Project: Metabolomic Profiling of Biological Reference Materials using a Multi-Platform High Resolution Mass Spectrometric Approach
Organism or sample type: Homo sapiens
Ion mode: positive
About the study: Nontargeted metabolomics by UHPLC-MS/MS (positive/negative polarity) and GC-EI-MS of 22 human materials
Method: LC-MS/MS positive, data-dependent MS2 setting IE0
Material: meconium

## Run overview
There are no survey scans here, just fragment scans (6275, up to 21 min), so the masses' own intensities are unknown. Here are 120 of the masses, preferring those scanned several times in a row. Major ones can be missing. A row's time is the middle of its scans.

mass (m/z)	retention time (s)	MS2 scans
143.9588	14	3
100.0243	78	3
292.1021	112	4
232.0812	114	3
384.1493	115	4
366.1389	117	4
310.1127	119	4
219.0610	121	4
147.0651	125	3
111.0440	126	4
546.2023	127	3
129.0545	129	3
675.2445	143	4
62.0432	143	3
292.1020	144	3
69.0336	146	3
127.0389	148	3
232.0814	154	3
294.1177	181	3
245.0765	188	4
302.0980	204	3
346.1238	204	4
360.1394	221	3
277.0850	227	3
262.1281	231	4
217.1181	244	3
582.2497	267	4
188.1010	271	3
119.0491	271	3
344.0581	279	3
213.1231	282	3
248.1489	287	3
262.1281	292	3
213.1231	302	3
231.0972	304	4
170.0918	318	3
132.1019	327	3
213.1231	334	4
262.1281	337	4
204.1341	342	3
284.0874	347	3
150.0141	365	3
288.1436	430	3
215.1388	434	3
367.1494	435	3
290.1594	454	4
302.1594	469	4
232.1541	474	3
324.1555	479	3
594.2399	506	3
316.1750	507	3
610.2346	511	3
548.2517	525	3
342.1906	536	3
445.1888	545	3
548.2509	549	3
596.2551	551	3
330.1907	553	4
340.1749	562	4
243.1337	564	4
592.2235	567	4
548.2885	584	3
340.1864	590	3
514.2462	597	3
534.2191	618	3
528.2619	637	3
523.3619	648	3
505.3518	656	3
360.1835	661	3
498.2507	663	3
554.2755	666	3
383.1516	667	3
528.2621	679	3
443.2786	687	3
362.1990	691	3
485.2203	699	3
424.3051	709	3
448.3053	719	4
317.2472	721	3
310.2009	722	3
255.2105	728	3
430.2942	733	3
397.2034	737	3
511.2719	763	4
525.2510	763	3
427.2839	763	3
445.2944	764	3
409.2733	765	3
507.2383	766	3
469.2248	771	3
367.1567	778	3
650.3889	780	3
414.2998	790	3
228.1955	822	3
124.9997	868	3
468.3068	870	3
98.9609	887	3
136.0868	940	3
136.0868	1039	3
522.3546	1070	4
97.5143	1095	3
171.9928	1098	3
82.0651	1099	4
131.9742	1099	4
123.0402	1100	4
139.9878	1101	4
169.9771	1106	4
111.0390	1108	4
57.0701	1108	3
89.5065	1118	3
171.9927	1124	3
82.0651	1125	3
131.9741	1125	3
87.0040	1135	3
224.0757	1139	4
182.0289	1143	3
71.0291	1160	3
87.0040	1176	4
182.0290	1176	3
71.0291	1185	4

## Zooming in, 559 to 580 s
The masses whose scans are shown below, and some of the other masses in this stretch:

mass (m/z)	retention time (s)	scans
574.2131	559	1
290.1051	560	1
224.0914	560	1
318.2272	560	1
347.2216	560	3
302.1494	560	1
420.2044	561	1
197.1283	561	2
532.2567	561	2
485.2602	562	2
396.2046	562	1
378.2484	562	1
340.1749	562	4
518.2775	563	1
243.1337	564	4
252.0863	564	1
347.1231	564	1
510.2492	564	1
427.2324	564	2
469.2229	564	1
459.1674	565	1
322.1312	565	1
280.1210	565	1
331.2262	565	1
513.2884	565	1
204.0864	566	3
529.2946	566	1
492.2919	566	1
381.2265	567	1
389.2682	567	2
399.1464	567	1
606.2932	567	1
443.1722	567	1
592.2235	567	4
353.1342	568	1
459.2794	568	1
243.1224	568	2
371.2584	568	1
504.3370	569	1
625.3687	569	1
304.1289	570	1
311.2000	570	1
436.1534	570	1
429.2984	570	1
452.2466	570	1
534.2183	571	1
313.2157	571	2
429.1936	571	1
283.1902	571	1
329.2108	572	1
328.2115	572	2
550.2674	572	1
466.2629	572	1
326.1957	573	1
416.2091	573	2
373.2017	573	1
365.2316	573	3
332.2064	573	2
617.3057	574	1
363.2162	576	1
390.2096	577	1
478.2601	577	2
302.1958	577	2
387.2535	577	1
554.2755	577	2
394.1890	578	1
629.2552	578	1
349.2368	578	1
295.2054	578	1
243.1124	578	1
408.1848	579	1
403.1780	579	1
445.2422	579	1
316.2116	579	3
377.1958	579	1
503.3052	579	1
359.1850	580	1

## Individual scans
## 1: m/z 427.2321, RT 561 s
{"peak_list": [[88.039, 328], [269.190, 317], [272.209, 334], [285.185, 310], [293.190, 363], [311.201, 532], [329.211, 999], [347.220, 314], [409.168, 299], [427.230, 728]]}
Best ion formula, uncertain: C22H35O8+.
Peak assignments: 269.190: C19H25O+; 285.185: C19H25O2+; 293.190: C21H25O+; 311.201: C21H27O2+; 329.211: C21H29O3+; 427.230: precursor

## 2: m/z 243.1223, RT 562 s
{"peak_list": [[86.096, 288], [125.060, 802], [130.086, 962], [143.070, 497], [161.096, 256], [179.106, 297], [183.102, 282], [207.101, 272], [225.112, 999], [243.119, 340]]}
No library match. Formula: undetermined. Precursor loses H2O to 225.112, 2 H2O to 207.101, C2H4O2 to 183.102, CH2O2 + H2O to 179.106. By mass alone: 143.070 C7H11O3+, 125.060 C7H9O2+, 86.096 C5H12N+. Commonly read as 86.096 (leucine or isoleucine immonium), though other structures fit.

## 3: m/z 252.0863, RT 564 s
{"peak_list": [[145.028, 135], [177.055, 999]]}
The ion is C12H14NO5+. A better scan would help confirm this.
Peak assignments: 145.028: C9H5O2+; 177.055: C10H9O3+ (loss of C2H5NO2)

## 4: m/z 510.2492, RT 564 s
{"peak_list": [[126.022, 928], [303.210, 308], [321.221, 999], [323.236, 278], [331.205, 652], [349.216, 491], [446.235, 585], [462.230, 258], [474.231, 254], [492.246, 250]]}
Best ion formula, uncertain: C26H40NO7S+.
Peak assignments: 126.022: C2H8NO3S+; 303.210: C23H27+; 321.221: C23H29O+; 323.236: C23H31O+; 331.205: C24H27O+; 349.216: C24H29O2+; 446.235: C25H36NO4S+ (loss of CH2O2 + H2O); 462.230: C25H36NO5S+ (loss of CH4O2); 474.231: C26H36NO5S+ (loss of 2 H2O)

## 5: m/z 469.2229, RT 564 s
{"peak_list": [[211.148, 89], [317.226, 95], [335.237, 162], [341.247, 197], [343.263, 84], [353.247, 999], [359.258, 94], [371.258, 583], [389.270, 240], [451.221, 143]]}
Best ion formula, uncertain: C24H37O7S+.

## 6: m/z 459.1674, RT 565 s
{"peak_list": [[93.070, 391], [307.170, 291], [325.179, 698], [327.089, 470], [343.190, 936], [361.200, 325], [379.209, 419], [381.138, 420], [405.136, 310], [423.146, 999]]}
Best ion formula, uncertain: C21H31O9S+.
Peak assignments: 93.070: C7H9+; 327.089: C15H19O6S+; 361.200: C21H29O5+ (loss of H2O4S); 381.138: C19H25O6S+ (loss of C2H6O3); 405.136: C21H25O6S+ (loss of 3 H2O); 423.146: C21H27O7S+ (loss of 2 H2O)

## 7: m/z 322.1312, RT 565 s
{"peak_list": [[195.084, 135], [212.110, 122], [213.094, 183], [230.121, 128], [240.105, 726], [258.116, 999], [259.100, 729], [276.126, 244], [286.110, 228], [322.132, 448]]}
C13H24NO6S+; most likely C13H23NO6S as [M+H]+. No structure assigned.
Peak assignments: 195.084: C11H15OS+; 212.110: C11H18NOS+; 213.094: C11H17O2S+; 230.121: C11H20NO2S+ (loss of C2H4O4); 240.105: C12H18NO2S+; 258.116: C12H20NO3S+ (loss of CH2O2 + H2O); 259.100: C12H19O4S+ (loss of CH5NO2); 276.126: C12H22NO4S+ (loss of CH2O2); 286.110: C13H20NO4S+ (loss of 2 H2O); 322.132: precursor

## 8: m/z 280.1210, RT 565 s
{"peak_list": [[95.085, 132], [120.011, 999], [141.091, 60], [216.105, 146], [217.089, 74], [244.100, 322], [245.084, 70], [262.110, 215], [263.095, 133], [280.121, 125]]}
C11H22NO5S+; most likely C11H21NO5S as [M+H]+. No structure assigned.
Peak assignments: 95.085: C7H11+; 120.011: C3H6NO2S+; 141.091: C8H13O2+; 216.105: C10H18NO2S+ (loss of CH2O2 + H2O); 217.089: C10H17O3S+ (loss of CH5NO2); 244.100: C11H18NO3S+ (loss of 2 H2O); 245.084: C11H17O4S+ (loss of H2O + NH3); 262.110: C11H20NO4S+ (loss of H2O); 263.095: C11H19O5S+ (loss of NH3); 280.121: precursor
Possible structures for C11H21NO5S [M+H]+ (probability): CCCCCC(O)C(SCC(N)C(=O)O)C(=O)O (in silico): 0.15; other: 0.85

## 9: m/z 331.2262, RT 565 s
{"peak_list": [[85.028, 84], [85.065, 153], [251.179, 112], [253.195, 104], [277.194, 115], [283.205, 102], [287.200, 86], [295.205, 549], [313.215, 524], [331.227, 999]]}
The ion is C21H31O3+.
Peak assignments: 85.028: C4H5O2+; 85.065: C5H9O+; 251.179: C19H23+; 253.195: C19H25+ (loss of C2H6O3); 277.194: C21H25+ (loss of 3 H2O); 283.205: C20H27O+ (loss of CH4O2); 287.200: C19H27O2+ (loss of C2H4O); 295.205: C21H27O+ (loss of 2 H2O); 313.215: C21H29O2+ (loss of H2O); 331.227: precursor
Possible structures for C21H30O3 [M+H]+ (probability): 11alpha,12alpha-Epoxy-5beta-pregnane-3,20-dione, CC(=O)C1CCC2C3CCC4CC(=O)CCC4(C)C3C3OC3C12C: 0.04; CC(=O)C1CCC2C3CC(CO)C4=CC(=O)CCC4C3CCC12C: 0.04; CC(=O)C1CCC2C3CC4OCC5(CCC(O)C=C45)C3CCC12C: 0.04; other: 0.88

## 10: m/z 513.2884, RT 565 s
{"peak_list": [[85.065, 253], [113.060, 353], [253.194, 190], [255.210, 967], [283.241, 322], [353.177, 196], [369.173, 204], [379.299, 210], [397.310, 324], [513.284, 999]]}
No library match. Formula: undetermined. By mass alone: 113.060 C6H9O2+, 85.065 C5H9O+.

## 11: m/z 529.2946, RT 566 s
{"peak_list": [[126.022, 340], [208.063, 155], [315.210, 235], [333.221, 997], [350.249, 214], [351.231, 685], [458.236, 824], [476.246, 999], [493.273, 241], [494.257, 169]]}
Best ion formula, uncertain: C26H45N2O7S+.
Peak assignments: 126.022: C2H8NO3S+; 208.063: C7H14NO4S+; 350.249: C24H32NO+; 458.236: C26H36NO4S+; 476.246: C26H38NO5S+ (loss of 2 H2O + NH3); 493.273: C26H41N2O5S+ (loss of 2 H2O); 494.257: C26H40NO6S+ (loss of H2O + NH3)

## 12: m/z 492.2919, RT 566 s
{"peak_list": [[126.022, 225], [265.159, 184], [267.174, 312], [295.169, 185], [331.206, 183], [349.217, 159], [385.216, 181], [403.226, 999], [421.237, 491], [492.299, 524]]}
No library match. Formula: undetermined.

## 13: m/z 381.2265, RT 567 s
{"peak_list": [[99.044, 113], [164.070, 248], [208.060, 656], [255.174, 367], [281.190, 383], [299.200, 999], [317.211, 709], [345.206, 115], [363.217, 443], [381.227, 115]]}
C21H33O6+; most likely C21H32O6 as [M+H]+. No structure assigned.
Peak assignments: 99.044: C5H7O2+; 255.174: C18H23O+; 281.190: C20H25O+; 299.200: C20H27O2+; 317.211: C20H29O3+ (loss of CH2O2 + H2O); 345.206: C21H29O4+ (loss of 2 H2O); 363.217: C21H31O5+ (loss of H2O); 381.227: precursor
Possible structures for C21H32O6 [M+H]+ (probability): CC12CCC(O)CC1CCC1C2C(=O)CC2(C)C1CCC2(O)C(O)C(=O)O: 0.13; other: 0.87

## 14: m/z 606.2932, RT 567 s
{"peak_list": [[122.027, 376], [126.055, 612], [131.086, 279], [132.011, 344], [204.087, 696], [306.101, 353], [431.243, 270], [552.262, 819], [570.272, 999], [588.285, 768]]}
C28H48NO11S+; most likely C28H47NO11S as [M+H]+. No structure assigned.
Peak assignments: 122.027: C3H8NO2S+; 126.055: C6H8NO2+; 131.086: C10H11+; 132.011: C4H6NO2S+; 204.087: C8H14NO5+; 306.101: C12H20NO6S+; 431.243: C25H35O6+; 552.262: C28H42NO8S+ (loss of 3 H2O); 570.272: C28H44NO9S+ (loss of 2 H2O); 588.285: C28H46NO10S+ (loss of H2O)

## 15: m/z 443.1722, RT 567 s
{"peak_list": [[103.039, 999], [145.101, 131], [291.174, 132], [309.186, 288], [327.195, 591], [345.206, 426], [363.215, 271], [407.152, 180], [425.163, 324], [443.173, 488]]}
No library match. Formula: undetermined. Precursor loses H2O to 425.163, 2 H2O to 407.152, SO3 to 363.215. By mass alone: 145.101 C11H13+, 103.039 C4H7O3+.

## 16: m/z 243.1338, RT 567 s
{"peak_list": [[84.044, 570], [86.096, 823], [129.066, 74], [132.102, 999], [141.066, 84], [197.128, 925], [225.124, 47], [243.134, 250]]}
The ion is C11H19N2O4+. Class: Carboxylic acids and derivatives.
Peak assignments: 84.044: C4H6NO+; 86.096: C5H12N+; 129.066: C5H9N2O2+; 132.102: C6H14NO2+; 141.066: C6H9N2O2+; 197.128: C10H17N2O2+ (loss of CH2O2); 225.124: C11H17N2O3+ (loss of H2O); 243.134: precursor

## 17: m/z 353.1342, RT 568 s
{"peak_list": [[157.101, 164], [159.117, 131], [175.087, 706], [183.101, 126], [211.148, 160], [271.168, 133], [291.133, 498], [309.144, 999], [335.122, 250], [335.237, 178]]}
Best ion formula, uncertain: C16H21N2O7+.
Peak assignments: 157.101: C12H13+; 159.117: C12H15+; 175.087: C10H11N2O+; 183.101: C10H15O3+; 291.133: C15H19N2O4+ (loss of CH2O3); 309.144: C15H21N2O5+ (loss of CO2)
Possible structures for C16H20N2O7 [M+H]+ (probability): Cc1cc2nc(C(=O)O)c(=O)n(CC(O)C(O)C(O)CO)c2cc1C: 0.20; other: 0.80

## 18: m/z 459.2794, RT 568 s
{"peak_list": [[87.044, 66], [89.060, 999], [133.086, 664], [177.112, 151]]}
C20H42O11, seen as [M+H]+; assigned to decaethylene glycol, OCCOCCOCCOCCOCCOCCOCCOCCOCCOCCO.
Peak assignments: 87.044: C4H7O2+; 89.060: C4H9O2+ (*CCOCCO); 133.086: C6H13O3+ (*CCOCCOCCO); 177.112: C8H17O4+ (*CCOCCOCCOCCO)
Possible structures for C20H42O11 [M+H]+ (probability): decaethylene glycol, OCCOCCOCCOCCOCCOCCOCCOCCOCCOCCO: 0.92; other: 0.08

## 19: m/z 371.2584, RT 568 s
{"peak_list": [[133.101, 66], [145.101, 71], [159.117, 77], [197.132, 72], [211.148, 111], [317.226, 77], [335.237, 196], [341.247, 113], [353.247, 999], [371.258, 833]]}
The ion is C24H35O3+.
Peak assignments: 133.101: C10H13+; 145.101: C11H13+; 159.117: C12H15+; 197.132: C15H17+; 211.148: C16H19+; 317.226: C24H29+ (loss of 3 H2O); 335.237: C24H31O+ (loss of 2 H2O); 341.247: C23H33O2+ (loss of CH2O); 353.247: C24H33O2+ (loss of H2O); 371.258: precursor

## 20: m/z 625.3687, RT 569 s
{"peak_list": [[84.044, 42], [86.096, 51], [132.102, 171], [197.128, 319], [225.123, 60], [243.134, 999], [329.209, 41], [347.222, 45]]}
C30H54N2NaO10+; most likely C15H27NO5 as [2M+Na]+. No structure assigned. This ion alone may not settle the call.
Peak assignments: 84.044: C4H6NO+; 86.096: C5H12N+; 132.102: C6H14NO2+; 197.128: C10H17N2O2+; 225.123: C11H17N2O3+; 243.134: C11H19N2O4+; 329.209: C19H30NaO3+; 347.222: C21H31O4+

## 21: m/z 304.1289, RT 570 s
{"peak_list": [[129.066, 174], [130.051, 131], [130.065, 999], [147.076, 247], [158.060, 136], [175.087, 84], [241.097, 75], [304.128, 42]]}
Likely indol-3-ylacetylglutamine, NC(=O)CCC(NC(=O)Cc1c[nH]c2ccccc12)C(=O)O (C15H17N3O4, [M+H]+).
Peak assignments: 129.066: C5H9N2O2+; 130.051: C5H8NO3+ (*C(CCC(N)=O)C(=O)O); 130.065: C9H8N+ indolylmethyl (quinolinium); 147.076: C5H11N2O3+ (*NC(CCC(N)=O)C(=O)O); 158.060: C10H8NO+ (*C(=O)Cc1c[nH]c2ccccc12); 175.087: C10H11N2O+ (*NC(=O)Cc1c[nH]c2ccccc12); 241.097: C14H13N2O2+ (loss of CH5NO2); 304.128: precursor
Possible structures for C15H17N3O4 [M+H]+ (probability): indol-3-ylacetylglutamine, NC(=O)CCC(NC(=O)Cc1c[nH]c2ccccc12)C(=O)O: 0.72; other: 0.28

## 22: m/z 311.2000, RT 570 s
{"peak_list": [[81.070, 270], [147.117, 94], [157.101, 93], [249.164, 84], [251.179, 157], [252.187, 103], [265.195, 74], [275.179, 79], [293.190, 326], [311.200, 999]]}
The ion is C21H27O2+. Class: Steroids and steroid derivatives.
Peak assignments: 81.070: C6H9+; 147.117: C11H15+; 157.101: C12H13+; 249.164: C19H21+ (loss of C2H6O2); 251.179: C19H23+ (loss of C2H4O2); 252.187: C19H24+•; 265.195: C20H25+ (loss of CH2O2); 275.179: C21H23+ (loss of 2 H2O); 293.190: C21H25O+ (loss of H2O); 311.200: precursor

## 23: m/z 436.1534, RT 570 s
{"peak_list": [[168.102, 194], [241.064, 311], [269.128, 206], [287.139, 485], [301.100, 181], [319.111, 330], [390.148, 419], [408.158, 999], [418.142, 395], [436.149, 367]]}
C20H26N3O6S+; most likely C20H25N3O6S as [M+H]+. No structure assigned.
Peak assignments: 168.102: C9H14NO2+; 269.128: C16H17N2O2+; 287.139: C16H19N2O3+; 301.100: C16H17N2O2S+; 319.111: C16H19N2O3S+; 390.148: C19H24N3O4S+ (loss of CH2O2); 408.158: C19H26N3O5S+ (loss of CO); 418.142: C20H24N3O5S+ (loss of H2O); 436.149: precursor

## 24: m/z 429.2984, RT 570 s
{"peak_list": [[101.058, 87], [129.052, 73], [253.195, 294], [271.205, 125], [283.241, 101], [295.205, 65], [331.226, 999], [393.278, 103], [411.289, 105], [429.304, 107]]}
Best ion formula, uncertain: C27H41O4+.
Peak assignments: 253.195: C19H25+; 271.205: C19H27O+; 283.241: C21H31+; 295.205: C21H27O+; 331.226: C21H31O3+ (loss of C6H10O); 393.278: C27H37O2+ (loss of 2 H2O); 411.289: C27H39O3+ (loss of H2O); 429.304: precursor

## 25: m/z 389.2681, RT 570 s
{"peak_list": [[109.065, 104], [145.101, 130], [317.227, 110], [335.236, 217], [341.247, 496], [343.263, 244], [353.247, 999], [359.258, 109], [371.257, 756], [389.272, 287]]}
The ion is C24H37O4+.
Peak assignments: 109.065: C7H9O+; 145.101: C11H13+; 317.227: C24H29+; 335.236: C24H31O+ (loss of 3 H2O); 341.247: C23H33O2+ (loss of CH4O2); 343.263: C23H35O2+ (loss of CH2O2); 353.247: C24H33O2+ (loss of 2 H2O); 359.258: C23H35O3+ (loss of CH2O); 371.257: C24H35O3+ (loss of H2O); 389.272: precursor

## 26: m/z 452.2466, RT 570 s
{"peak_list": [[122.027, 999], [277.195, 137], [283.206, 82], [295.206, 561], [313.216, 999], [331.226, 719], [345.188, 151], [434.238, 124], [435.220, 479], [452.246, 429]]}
C24H38NO5S+; most likely C24H37NO5S as [M+H]+. No structure assigned.
Peak assignments: 122.027: C3H8NO2S+; 277.195: C21H25+; 283.206: C20H27O+; 295.206: C21H27O+; 313.216: C21H29O2+; 331.226: C21H31O3+; 345.188: C21H29O2S+; 435.220: C24H35O5S+ (loss of NH3); 452.246: precursor
Possible structures for C24H37NO5S [M+H]+ (probability): CC12CCC(O)CC1=CCC1C2CCC2(C)C1CC(SCC(N)C(=O)O)C2C(=O)CO (in silico): 0.10; other: 0.90

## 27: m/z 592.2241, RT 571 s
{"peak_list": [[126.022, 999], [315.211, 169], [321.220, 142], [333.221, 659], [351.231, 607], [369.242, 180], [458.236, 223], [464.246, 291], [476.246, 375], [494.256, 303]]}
The ion is C26H42NO10S2+.
Peak assignments: 126.022: C2H8NO3S+; 315.211: C24H27+; 321.220: C23H29O+; 333.221: C24H29O+; 351.231: C24H31O2+; 369.242: C24H33O3+; 464.246: C25H38NO5S+; 494.256: C26H40NO6S+ (loss of H2O4S)

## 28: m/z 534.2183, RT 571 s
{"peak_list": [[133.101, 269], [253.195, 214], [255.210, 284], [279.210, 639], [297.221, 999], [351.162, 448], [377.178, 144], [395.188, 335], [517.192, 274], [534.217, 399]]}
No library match. Formula candidates: C27H37ClN3O4S+ 0.21. Precursor loses NH3 to 517.192. By mass alone: 133.101 C10H13+.

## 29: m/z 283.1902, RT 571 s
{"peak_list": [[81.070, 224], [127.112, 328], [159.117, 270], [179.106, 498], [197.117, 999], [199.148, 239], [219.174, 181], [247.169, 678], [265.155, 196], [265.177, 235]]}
The ion is C16H27O4+.
Peak assignments: 81.070: C6H9+; 127.112: C8H15O+; 179.106: C11H15O2+; 197.117: C11H17O3+ (loss of C5H10O); 199.148: C15H19+; 219.174: C15H23O+ (loss of CH2O2 + H2O); 247.169: C16H23O2+ (loss of 2 H2O)

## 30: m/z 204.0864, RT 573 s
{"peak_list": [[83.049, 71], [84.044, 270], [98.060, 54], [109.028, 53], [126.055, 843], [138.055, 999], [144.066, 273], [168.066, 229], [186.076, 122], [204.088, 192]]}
Level 2: N-acetylglucosamine | C8H15NO6 | [M+H-H2O]+ | CC(=O)NC1C(O)OC(CO)C(O)C1O.
Peak assignments: 84.044: C4H6NO+; 98.060: C5H8NO+; 109.028: C6H5O2+; 126.055: C6H8NO2+ (loss of C2H6O3); 138.055: C7H8NO2+; 144.066: C6H10NO3+ (loss of C2H4O2); 168.066: C8H10NO3+ (loss of 2 H2O); 186.076: C8H12NO4+ (loss of H2O); 204.088: precursor

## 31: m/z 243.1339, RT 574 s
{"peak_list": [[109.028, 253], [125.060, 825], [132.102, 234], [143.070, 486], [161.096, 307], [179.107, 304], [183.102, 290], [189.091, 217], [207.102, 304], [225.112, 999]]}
C11H19N2O4+; most likely C11H18N2O4 as [M+H]+. No structure assigned.
Peak assignments: 109.028: C6H5O2+; 125.060: C7H9O2+; 132.102: C6H14NO2+; 143.070: C7H11O3+; 183.102: C10H15O3+ (loss of CH4N2O)

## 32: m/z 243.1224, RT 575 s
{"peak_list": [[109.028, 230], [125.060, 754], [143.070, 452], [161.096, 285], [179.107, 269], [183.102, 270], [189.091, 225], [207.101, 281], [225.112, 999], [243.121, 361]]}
Precursor ion composition C12H19O5+; no structure assigned.
Peak assignments: 109.028: C6H5O2+; 125.060: C7H9O2+; 143.070: C7H11O3+; 161.096: C11H13O+; 179.107: C11H15O2+ (loss of CH2O2 + H2O); 183.102: C10H15O3+ (loss of C2H4O2); 189.091: C12H13O2+ (loss of 3 H2O); 207.101: C12H15O3+ (loss of 2 H2O); 225.112: C12H17O4+ (loss of H2O); 243.121: precursor

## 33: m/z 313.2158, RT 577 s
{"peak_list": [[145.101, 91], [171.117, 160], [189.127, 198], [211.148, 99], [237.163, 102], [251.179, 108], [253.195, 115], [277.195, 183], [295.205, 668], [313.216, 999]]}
The ion is C21H29O2+.
Peak assignments: 145.101: C11H13+; 171.117: C13H15+; 189.127: C13H17O+; 211.148: C16H19+; 237.163: C18H21+ (loss of C3H8O2); 251.179: C19H23+ (loss of C2H6O2); 253.195: C19H25+ (loss of C2H4O2); 277.195: C21H25+ (loss of 2 H2O); 295.205: C21H27O+ (loss of H2O); 313.216: precursor

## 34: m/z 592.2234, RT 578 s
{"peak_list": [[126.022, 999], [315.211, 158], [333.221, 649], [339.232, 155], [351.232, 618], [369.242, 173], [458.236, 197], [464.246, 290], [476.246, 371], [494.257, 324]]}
The ion is C26H42NO10S2+.
Peak assignments: 126.022: C2H8NO3S+; 315.211: C24H27+; 333.221: C24H29O+; 339.232: C23H31O2+; 351.232: C24H31O2+; 369.242: C24H33O3+; 464.246: C25H38NO5S+; 494.257: C26H40NO6S+ (loss of H2O4S)

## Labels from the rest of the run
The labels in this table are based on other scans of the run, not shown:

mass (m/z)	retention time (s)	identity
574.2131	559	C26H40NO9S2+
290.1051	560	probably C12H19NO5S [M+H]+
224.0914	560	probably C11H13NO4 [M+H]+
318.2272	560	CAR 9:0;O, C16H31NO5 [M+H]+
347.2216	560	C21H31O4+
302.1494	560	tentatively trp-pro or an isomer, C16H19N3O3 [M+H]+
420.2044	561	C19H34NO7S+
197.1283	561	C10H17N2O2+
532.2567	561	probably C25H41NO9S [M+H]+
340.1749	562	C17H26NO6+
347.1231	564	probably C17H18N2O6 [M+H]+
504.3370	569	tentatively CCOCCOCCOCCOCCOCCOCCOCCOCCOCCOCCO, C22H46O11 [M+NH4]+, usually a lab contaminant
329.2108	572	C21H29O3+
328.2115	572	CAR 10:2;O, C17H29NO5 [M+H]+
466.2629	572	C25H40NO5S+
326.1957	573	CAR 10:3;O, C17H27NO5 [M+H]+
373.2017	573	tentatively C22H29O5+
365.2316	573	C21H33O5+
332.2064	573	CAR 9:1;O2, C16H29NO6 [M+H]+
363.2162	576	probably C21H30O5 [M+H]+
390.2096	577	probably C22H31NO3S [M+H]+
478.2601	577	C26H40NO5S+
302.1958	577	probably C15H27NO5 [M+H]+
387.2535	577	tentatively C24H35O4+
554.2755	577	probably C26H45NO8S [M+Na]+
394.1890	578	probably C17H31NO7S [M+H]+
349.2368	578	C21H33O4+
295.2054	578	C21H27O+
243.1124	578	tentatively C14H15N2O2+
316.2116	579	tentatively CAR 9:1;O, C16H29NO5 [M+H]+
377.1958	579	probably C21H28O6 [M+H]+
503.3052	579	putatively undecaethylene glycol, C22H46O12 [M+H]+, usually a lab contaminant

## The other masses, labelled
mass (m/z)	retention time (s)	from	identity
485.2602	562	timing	probably [2M+H]+ of the molecule that gives 243.1337 (C11H18N2O4)
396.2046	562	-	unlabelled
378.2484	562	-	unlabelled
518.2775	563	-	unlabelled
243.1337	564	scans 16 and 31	probably C11H18N2O4 [M+H]+
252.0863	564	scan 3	probably C12H14NO5+
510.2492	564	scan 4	tentatively C26H40NO7S+
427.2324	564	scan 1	tentatively C22H35O8+
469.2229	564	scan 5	tentatively C24H37O7S+
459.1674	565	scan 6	tentatively C21H31O9S+
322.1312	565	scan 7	probably C13H23NO6S [M+H]+
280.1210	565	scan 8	probably C11H21NO5S [M+H]+
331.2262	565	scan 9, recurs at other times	C21H31O3+ (perhaps background, or a peak's tail)
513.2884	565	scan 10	unlabelled
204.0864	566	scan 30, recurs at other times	putatively N-acetylglucosamine, C8H15NO6 [M+H-H2O]+ (perhaps background, or a peak's tail)
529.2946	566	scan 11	tentatively C26H45N2O7S+
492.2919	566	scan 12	unlabelled
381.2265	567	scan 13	probably C21H32O6 [M+H]+
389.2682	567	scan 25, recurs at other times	C24H37O4+ (perhaps background, or a peak's tail)
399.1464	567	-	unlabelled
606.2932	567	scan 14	probably C28H47NO11S [M+H]+
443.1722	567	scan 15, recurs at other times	unlabelled (perhaps background, or a peak's tail)
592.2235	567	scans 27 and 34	C26H42NO10S2+
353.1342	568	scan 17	tentatively C16H21N2O7+
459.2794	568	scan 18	decaethylene glycol, C20H42O11 [M+H]+, usually a lab contaminant
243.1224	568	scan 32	C12H19O5+
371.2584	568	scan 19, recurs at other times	C24H35O3+ (perhaps background, or a peak's tail)
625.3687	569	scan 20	probably C15H27NO5 [2M+Na]+
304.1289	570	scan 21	likely indol-3-ylacetylglutamine, C15H17N3O4 [M+H]+
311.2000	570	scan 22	C21H27O2+
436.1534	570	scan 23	probably C20H25N3O6S [M+H]+
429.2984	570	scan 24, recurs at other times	tentatively C27H41O4+ (perhaps background, or a peak's tail)
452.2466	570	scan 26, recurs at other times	probably C24H37NO5S [M+H]+ (perhaps background, or a peak's tail)
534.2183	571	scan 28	unlabelled
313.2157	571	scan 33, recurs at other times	C21H29O2+ (perhaps background, or a peak's tail)
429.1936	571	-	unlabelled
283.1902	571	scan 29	C16H27O4+
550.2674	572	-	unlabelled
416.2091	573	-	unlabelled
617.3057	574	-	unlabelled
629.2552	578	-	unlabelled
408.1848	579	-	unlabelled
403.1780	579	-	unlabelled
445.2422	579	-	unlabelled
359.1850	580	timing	probably [M+H-H2O]+ of the molecule that gives 377.1958 (C21H28O6)

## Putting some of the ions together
- At 564 s, 2 masses probably come from one molecule, C11H18N2O4: 243.1337 [M+H]+ and 485.2602 [2M+H]+.
- At 579 s, 2 masses probably come from one molecule, C21H28O6: 377.1958 [M+H]+ and 359.1850 [M+H-H2O]+.